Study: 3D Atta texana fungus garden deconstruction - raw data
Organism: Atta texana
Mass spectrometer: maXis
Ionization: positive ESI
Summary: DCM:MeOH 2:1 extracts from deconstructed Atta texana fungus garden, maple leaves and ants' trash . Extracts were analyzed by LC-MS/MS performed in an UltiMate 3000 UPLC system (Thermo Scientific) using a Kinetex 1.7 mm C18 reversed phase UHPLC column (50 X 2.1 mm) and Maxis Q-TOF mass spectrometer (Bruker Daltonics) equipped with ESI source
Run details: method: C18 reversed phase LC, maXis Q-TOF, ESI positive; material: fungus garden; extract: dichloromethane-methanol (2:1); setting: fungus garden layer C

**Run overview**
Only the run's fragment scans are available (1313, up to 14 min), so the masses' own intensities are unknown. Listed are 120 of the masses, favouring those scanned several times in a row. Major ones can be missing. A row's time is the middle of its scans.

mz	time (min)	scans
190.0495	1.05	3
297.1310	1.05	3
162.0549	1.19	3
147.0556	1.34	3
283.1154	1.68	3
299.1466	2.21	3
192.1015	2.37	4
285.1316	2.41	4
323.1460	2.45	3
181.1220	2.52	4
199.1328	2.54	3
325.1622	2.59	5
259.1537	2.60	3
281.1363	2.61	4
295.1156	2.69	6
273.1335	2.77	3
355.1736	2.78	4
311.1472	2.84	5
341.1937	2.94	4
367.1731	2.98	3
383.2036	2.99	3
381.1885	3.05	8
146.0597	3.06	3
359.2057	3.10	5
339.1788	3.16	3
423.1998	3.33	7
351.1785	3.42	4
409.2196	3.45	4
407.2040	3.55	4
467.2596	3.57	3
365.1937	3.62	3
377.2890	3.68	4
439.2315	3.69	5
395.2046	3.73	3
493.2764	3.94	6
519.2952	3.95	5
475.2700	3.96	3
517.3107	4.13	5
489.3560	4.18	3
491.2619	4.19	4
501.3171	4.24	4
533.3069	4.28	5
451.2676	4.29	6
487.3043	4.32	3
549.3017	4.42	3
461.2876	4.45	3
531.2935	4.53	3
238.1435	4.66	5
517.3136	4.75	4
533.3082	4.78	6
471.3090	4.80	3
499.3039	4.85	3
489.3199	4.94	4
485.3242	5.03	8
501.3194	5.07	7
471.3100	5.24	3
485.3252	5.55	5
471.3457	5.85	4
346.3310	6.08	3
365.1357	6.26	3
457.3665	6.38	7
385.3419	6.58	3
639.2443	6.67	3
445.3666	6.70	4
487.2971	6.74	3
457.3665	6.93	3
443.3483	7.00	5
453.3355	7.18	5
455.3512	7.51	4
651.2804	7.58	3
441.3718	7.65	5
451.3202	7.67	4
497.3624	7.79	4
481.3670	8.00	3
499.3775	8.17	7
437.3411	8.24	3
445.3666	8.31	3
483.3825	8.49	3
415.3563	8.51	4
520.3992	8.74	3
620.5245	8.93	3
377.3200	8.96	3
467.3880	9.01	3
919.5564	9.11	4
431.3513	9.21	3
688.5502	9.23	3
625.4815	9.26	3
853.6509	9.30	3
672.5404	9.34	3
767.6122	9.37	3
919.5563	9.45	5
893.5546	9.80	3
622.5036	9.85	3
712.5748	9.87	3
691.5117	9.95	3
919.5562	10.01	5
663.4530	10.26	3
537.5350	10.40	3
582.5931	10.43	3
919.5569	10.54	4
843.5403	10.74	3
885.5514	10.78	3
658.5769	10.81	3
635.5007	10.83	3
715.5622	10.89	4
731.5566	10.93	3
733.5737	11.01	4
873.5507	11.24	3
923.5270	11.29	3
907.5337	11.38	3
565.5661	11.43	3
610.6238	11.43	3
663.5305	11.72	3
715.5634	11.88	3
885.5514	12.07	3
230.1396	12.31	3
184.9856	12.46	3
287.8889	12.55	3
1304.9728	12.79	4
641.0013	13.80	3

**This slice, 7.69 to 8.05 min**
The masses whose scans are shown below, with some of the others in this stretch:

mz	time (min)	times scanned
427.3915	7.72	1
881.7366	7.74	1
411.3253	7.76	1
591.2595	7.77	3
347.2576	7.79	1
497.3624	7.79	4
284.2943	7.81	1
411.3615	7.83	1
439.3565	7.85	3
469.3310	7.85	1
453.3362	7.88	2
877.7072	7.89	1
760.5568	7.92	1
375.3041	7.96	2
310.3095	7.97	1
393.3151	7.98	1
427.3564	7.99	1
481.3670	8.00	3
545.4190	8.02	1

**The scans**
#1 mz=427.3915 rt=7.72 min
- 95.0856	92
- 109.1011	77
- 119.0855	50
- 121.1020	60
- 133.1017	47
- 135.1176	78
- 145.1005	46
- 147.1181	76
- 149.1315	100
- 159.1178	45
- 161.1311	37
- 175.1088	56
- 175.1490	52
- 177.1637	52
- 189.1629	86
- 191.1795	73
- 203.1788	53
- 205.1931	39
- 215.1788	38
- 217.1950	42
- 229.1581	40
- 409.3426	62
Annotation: Likely formula C30H50O ([M+H]+, ion C30H51O+). Confidence 0.91. Class: Prenol lipids.
Annotated peaks: 229.1581 C16H21O+ (C14H30 lost); 217.1950 C16H25+; 215.1788 C16H23+; 203.1788 C15H23+; 191.1795 C14H23+; 189.1629 C14H21+; 177.1637 C13H21+; 149.1315 C11H17+; 135.1176 C10H15+; 119.0855 C9H11+; 109.1011 C8H13+; 95.0856 C7H11+

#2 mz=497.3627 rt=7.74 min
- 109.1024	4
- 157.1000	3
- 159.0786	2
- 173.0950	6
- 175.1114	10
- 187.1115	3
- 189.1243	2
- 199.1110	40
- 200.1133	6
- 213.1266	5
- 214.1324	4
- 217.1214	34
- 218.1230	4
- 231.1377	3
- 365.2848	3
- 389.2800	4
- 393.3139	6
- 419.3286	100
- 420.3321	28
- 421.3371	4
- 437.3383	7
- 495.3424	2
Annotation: The ion is C32H49O4+. Confidence 1.00.
Annotated peaks: 419.3286 C30H43O+ (C2H6O3 lost); 393.3139 C28H41O+ (C4H8O3 lost); 217.1214 C14H17O2+; 213.1266 C15H17O+; 199.1110 C14H15O+; 175.1114 C12H15O+; 173.0950 C12H13O+

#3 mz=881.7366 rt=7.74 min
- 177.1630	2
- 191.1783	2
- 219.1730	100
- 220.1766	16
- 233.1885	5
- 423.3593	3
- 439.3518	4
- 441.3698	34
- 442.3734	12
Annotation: Best ion formula, uncertain: C60H97O4+. Confidence 0.83.
Annotated peaks: 219.1730 C15H23O+

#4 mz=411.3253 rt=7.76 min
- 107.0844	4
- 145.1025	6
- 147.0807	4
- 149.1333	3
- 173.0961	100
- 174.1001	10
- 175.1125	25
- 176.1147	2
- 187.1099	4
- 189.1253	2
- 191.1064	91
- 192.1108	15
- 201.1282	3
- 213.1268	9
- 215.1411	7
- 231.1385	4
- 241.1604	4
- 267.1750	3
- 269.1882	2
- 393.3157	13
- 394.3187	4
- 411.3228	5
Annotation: The ion is C28H43O2+. Confidence 1.00. Class: Steroids and steroid derivatives.
Annotated peaks: 411.3228 C28H43O2+ (precursor); 393.3157 C28H41O+ (H2O lost); 231.1385 C15H19O2+ (C13H24 lost); 213.1268 C15H17O+ (C13H26O lost); 191.1064 C12H15O2+; 175.1125 C12H15O+; 173.0961 C12H13O+; 147.0807 C10H11O+

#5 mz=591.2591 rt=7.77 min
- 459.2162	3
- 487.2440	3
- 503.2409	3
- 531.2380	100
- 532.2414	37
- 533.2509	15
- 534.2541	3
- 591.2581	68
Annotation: Best ion formula, uncertain: C35H35N4O5+. This scan alone may not settle the call. Confidence 0.74.
Annotated peaks: 591.2581 C35H35N4O5+ (precursor); 531.2380 C33H31N4O3+ (C2H4O2 lost)

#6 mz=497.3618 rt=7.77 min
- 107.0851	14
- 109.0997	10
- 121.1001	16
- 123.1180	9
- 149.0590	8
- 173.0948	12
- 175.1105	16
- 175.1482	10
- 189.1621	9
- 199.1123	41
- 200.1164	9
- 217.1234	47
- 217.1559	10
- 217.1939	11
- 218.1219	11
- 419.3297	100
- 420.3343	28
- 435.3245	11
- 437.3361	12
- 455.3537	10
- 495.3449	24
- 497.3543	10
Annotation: The ion is C32H49O4+. This scan alone may not settle the call. Confidence 0.97.
Annotated peaks: 455.3537 C30H47O3+ (C2H2O lost); 435.3245 C30H43O2+ (C2H6O2 lost); 419.3297 C30H43O+ (C2H6O3 lost); 217.1939 C16H25+; 199.1123 C14H15O+; 175.1482 C13H19+; 149.0590 C9H9O2+; 107.0851 C8H11+

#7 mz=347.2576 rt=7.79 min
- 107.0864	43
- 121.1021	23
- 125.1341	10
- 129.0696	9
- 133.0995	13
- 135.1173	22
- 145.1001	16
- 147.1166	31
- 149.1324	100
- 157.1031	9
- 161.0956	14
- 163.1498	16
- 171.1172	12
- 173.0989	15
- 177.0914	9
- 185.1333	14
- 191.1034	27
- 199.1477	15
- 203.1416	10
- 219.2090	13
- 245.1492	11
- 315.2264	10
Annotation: By mass alone: 171.1172 C13H15+, 149.1324 C11H17+, 135.1173 C10H15+, 129.0696 C10H9+.

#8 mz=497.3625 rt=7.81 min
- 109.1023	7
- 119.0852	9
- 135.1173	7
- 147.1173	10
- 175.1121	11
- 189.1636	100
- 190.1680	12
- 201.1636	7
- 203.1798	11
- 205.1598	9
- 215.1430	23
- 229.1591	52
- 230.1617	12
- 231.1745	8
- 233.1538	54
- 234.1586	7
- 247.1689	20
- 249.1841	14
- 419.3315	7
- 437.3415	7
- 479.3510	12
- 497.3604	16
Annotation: The ion is C32H49O4+. Confidence 1.00.
Annotated peaks: 497.3604 C32H49O4+ (precursor); 479.3510 C32H47O3+ (H2O lost); 437.3415 C30H45O2+ (C2H4O2 lost); 419.3315 C30H43O+ (C2H6O3 lost); 249.1841 C16H25O2+; 247.1689 C16H23O2+; 233.1538 C15H21O2+; 231.1745 C16H23O+; 229.1591 C16H21O+; 215.1430 C15H19O+; 203.1798 C15H23+; 201.1636 C15H21+; 189.1636 C14H21+; 175.1121 C12H15O+; 135.1173 C10H15+; 119.0852 C9H11+

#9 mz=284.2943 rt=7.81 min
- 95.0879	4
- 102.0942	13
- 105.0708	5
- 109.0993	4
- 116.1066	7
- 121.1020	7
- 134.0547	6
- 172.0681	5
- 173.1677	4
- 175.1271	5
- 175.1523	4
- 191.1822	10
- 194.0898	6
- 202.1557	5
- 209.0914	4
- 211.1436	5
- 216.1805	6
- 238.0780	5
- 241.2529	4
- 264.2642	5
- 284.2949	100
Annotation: Best ion formula, uncertain: C18H38NO+.

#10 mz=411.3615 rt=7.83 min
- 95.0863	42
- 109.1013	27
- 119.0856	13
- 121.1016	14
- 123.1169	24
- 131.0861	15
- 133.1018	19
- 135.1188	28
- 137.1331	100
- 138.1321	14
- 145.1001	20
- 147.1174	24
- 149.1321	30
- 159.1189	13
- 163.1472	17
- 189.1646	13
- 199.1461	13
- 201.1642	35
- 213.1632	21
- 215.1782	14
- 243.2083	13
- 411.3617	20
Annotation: Likely formula C29H46O ([M+H]+, ion C29H47O+). Confidence 0.80. Class: Steroids and steroid derivatives.
Annotated peaks: 411.3617 C29H47O+ (precursor); 215.1782 C16H23+ (C13H24O lost); 213.1632 C16H21+ (C13H26O lost); 201.1642 C15H21+; 163.1472 C12H19+; 149.1321 C11H17+; 137.1331 C10H17+; 131.0861 C10H11+; 123.1169 C9H15+; 119.0856 C9H11+; 109.1013 C8H13+; 95.0863 C7H11+

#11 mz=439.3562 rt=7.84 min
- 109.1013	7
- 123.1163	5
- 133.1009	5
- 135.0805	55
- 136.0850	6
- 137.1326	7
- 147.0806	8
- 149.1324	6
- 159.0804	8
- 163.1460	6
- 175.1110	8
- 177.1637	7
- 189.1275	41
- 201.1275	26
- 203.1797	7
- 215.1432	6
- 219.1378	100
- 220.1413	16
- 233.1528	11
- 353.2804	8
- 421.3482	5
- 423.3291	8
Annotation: The ion is C30H47O2+. Confidence 0.92.
Annotated peaks: 421.3482 C30H45O+ (H2O lost); 233.1528 C15H21O2+; 219.1378 C14H19O2+; 215.1432 C15H19O+; 203.1797 C15H23+; 201.1275 C14H17O+; 189.1275 C13H17O+; 177.1637 C13H21+; 175.1110 C12H15O+; 159.0804 C11H11O+; 149.1324 C11H17+; 147.0806 C10H11O+; 137.1326 C10H17+; 135.0805 C9H11O+; 123.1163 C9H15+; 109.1013 C8H13+

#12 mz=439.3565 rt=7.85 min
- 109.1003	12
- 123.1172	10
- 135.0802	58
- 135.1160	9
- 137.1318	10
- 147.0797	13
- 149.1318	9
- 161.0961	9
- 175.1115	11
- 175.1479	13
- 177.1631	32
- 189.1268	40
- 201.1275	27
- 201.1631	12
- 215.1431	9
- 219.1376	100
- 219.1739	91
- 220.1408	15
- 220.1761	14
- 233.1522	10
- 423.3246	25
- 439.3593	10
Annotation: The ion is C30H47O2+. Confidence 0.92.
Annotated peaks: 439.3593 C30H47O2+ (precursor); 423.3246 C29H43O2+ (CH4 lost); 233.1522 C15H21O2+; 219.1739 C15H23O+; 219.1376 C14H19O2+; 215.1431 C15H19O+; 201.1631 C15H21+; 201.1275 C14H17O+; 189.1268 C13H17O+; 177.1631 C13H21+; 175.1479 C13H19+; 175.1115 C12H15O+; 161.0961 C11H13O+; 149.1318 C11H17+; 147.0797 C10H11O+; 137.1318 C10H17+; 135.1160 C10H15+; 135.0802 C9H11O+; 123.1172 C9H15+; 109.1003 C8H13+

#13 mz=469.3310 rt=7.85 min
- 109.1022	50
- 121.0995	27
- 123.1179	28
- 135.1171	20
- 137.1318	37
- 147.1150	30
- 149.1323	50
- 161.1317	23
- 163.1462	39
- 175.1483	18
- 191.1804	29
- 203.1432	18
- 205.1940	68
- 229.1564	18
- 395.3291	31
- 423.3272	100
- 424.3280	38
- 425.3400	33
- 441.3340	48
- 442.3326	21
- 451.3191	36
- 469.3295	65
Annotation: The ion is C30H45O4+. Confidence 1.00.
Annotated peaks: 469.3295 C30H45O4+ (precursor); 451.3191 C30H43O3+ (H2O lost); 441.3340 C29H45O3+ (CO lost); 425.3400 C29H45O2+ (CO2 lost); 423.3272 C29H43O2+ (CH2O2 lost); 395.3291 C28H43O+ (C2H2O3 lost); 205.1940 C15H25+; 203.1432 C14H19O+; 175.1483 C13H19+; 161.1317 C12H17+; 149.1323 C11H17+; 137.1318 C10H17+; 135.1171 C10H15+

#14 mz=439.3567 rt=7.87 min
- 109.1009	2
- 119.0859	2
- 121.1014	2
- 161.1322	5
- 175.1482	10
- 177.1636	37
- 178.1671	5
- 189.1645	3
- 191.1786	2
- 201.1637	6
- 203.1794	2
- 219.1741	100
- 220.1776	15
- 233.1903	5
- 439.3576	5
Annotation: The ion is C30H47O2+. Confidence 1.00. Class: Prenol lipids.
Annotated peaks: 439.3576 C30H47O2+ (precursor); 233.1903 C16H25O+; 219.1741 C15H23O+; 201.1637 C15H21+; 177.1636 C13H21+; 175.1482 C13H19+; 161.1322 C12H17+

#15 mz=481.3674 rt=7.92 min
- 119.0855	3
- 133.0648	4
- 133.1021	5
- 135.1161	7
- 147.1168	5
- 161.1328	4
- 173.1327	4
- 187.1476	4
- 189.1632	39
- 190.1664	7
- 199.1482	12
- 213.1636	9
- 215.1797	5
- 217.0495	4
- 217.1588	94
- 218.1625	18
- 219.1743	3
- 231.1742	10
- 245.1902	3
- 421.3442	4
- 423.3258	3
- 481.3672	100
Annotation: The ion is C32H49O3+. Confidence 0.93.
Annotated peaks: 481.3672 C32H49O3+ (precursor); 421.3442 C30H45O+ (C2H4O2 lost); 231.1742 C16H23O+; 217.1588 C15H21O+; 215.1797 C16H23+; 213.1636 C16H21+; 199.1482 C15H19+; 189.1632 C14H21+; 187.1476 C14H19+; 135.1161 C10H15+; 133.0648 C9H9O+

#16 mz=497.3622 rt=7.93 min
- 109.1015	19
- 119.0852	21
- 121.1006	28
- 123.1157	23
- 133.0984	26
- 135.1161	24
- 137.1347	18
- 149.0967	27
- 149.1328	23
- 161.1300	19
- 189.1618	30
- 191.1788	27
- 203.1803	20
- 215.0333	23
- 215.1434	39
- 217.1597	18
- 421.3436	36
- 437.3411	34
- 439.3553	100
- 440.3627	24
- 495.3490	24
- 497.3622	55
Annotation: The ion is C32H49O4+. Confidence 0.94.
Annotated peaks: 497.3622 C32H49O4+ (precursor); 440.3627 C30H48O2+•; 439.3553 C30H47O2+ (C2H2O2 lost); 437.3411 C30H45O2+ (C2H4O2 lost); 215.1434 C15H19O+; 215.0333 C12H7O4+; 203.1803 C15H23+; 191.1788 C14H23+; 149.1328 C11H17+; 149.0967 C10H13O+; 135.1161 C10H15+; 119.0852 C9H11+; 109.1015 C8H13+

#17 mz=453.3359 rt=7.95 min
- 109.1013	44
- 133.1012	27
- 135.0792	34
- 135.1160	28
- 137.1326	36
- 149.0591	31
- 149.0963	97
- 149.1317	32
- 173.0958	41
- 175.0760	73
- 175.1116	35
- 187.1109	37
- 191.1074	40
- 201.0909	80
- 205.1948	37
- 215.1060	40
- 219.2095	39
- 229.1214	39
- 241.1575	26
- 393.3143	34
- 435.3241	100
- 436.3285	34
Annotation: The ion is C30H45O3+. Confidence 1.00.
Annotated peaks: 435.3241 C30H43O2+ (H2O lost); 393.3143 C28H41O+ (C2H4O2 lost); 241.1575 C17H21O+; 229.1214 C15H17O2+; 219.2095 C16H27+; 215.1060 C14H15O2+; 205.1948 C15H25+; 201.0909 C13H13O2+; 191.1074 C12H15O2+; 187.1109 C13H15O+; 175.1116 C12H15O+; 175.0760 C11H11O2+; 173.0958 C12H13O+; 149.1317 C11H17+; 149.0963 C10H13O+; 149.0591 C9H9O2+; 137.1326 C10H17+; 135.1160 C10H15+; 109.1013 C8H13+

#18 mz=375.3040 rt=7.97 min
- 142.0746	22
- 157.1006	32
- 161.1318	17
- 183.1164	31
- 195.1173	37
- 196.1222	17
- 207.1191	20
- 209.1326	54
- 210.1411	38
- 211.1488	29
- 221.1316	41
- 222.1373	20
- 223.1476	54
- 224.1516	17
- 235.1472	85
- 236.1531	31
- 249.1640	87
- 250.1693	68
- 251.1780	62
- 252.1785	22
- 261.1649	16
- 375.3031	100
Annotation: Best ion formula, uncertain: C28H39+. This ion alone may not settle the call. Confidence 0.77.
Annotated peaks: 375.3031 C28H39+ (precursor); 251.1780 C19H23+ (C9H16 lost); 249.1640 C19H21+ (C9H18 lost); 235.1472 C18H19+ (C10H20 lost); 223.1476 C17H19+ (C11H20 lost); 221.1316 C17H17+ (C11H22 lost); 211.1488 C16H19+ (C12H20 lost); 210.1411 C16H18+•; 209.1326 C16H17+ (C12H22 lost); 195.1173 C15H15+ (C13H24 lost); 183.1164 C14H15+ (C14H24 lost); 161.1318 C12H17+; 157.1006 C12H13+

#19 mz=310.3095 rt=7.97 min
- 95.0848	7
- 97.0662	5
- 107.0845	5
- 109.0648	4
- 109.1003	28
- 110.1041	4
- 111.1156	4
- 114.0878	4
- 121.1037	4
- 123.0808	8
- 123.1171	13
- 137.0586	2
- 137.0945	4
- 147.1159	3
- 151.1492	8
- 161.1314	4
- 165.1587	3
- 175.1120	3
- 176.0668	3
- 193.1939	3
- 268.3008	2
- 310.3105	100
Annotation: Best ion formula, uncertain: C20H40NO+. Confidence 0.68.
Annotated peaks: 310.3105 C20H40NO+ (precursor); 268.3008 C18H38N+ (C2H2O lost); 161.1314 C12H17+; 123.1171 C9H15+ (C11H25NO lost); 123.0808 C8H11O+; 109.1003 C8H13+; 109.0648 C7H9O+; 107.0845 C8H11+; 95.0848 C7H11+

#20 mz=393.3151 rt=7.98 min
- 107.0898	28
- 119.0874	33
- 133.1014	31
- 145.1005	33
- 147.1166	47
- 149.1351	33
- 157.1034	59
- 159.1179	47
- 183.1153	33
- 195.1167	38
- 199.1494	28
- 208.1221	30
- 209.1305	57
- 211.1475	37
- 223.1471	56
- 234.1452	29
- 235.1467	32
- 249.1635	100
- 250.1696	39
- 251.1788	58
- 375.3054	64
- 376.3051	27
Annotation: Best ion formula, uncertain: C28H41O+.

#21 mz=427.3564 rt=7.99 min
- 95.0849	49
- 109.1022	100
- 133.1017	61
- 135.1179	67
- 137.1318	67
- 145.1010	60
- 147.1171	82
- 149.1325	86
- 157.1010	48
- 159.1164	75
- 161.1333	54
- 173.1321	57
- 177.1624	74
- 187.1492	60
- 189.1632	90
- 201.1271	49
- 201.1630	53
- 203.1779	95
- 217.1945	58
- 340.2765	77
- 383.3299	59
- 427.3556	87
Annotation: The ion is C29H47O2+. Confidence 0.98.
Annotated peaks: 427.3556 C29H47O2+ (precursor); 383.3299 C27H43O+ (C2H4O lost); 340.2765 C24H36O+•; 217.1945 C16H25+; 201.1630 C15H21+; 201.1271 C14H17O+; 189.1632 C14H21+; 161.1333 C12H17+; 159.1164 C12H15+; 157.1010 C12H13+; 149.1325 C11H17+; 137.1318 C10H17+; 95.0849 C7H11+

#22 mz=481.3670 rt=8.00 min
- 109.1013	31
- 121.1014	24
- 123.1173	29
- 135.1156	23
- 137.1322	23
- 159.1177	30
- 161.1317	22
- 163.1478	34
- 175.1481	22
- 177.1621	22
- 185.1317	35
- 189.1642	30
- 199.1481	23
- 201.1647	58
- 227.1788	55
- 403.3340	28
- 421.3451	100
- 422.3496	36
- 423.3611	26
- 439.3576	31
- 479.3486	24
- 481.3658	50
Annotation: The ion is C32H49O3+. Confidence 1.00.
Annotated peaks: 481.3658 C32H49O3+ (precursor); 439.3576 C30H47O2+ (C2H2O lost); 423.3611 C30H47O+ (C2H2O2 lost); 421.3451 C30H45O+ (C2H4O2 lost); 403.3340 C30H43+ (C2H6O3 lost); 227.1788 C17H23+; 199.1481 C15H19+; 189.1642 C14H21+; 185.1317 C14H17+; 175.1481 C13H19+; 163.1478 C12H19+; 161.1317 C12H17+; 159.1177 C12H15+; 137.1322 C10H17+; 123.1173 C9H15+; 109.1013 C8H13+

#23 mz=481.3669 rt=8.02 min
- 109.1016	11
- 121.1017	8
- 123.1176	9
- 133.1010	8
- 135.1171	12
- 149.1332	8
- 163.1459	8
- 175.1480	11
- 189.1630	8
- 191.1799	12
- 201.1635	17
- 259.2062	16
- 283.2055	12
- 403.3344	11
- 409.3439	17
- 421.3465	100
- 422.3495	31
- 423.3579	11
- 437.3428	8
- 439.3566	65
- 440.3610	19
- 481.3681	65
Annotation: Best ion formula, uncertain: C32H49O3+. Confidence 0.79.
Annotated peaks: 481.3681 C32H49O3+ (precursor); 439.3566 C30H47O2+ (C2H2O lost); 437.3428 C30H45O2+ (C2H4O lost); 421.3465 C30H45O+ (C2H4O2 lost); 403.3344 C30H43+ (C2H6O3 lost); 283.2055 C20H27O+ (C12H22O2 lost); 259.2062 C18H27O+; 201.1635 C15H21+; 191.1799 C14H23+; 189.1630 C14H21+; 175.1480 C13H19+; 149.1332 C11H17+; 135.1171 C10H15+; 123.1176 C9H15+; 109.1016 C8H13+

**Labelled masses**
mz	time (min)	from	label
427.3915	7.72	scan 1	probably C30H50O [M+H]+
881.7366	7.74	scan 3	tentatively C60H97O4+
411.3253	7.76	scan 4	C28H43O2+
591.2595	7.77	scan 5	tentatively C35H35N4O5+
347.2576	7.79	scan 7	unknown
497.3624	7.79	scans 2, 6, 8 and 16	C32H49O4+
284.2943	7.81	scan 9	tentatively C18H38NO+
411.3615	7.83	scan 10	probably C29H46O [M+H]+
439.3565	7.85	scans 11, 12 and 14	C30H47O2+
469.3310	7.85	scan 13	C30H45O4+
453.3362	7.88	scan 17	C30H45O3+
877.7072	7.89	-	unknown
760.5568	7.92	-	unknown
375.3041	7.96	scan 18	tentatively C28H39+
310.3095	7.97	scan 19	tentatively C20H40NO+
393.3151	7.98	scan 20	tentatively C28H41O+
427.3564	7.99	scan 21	C29H47O2+
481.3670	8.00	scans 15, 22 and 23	C32H49O3+
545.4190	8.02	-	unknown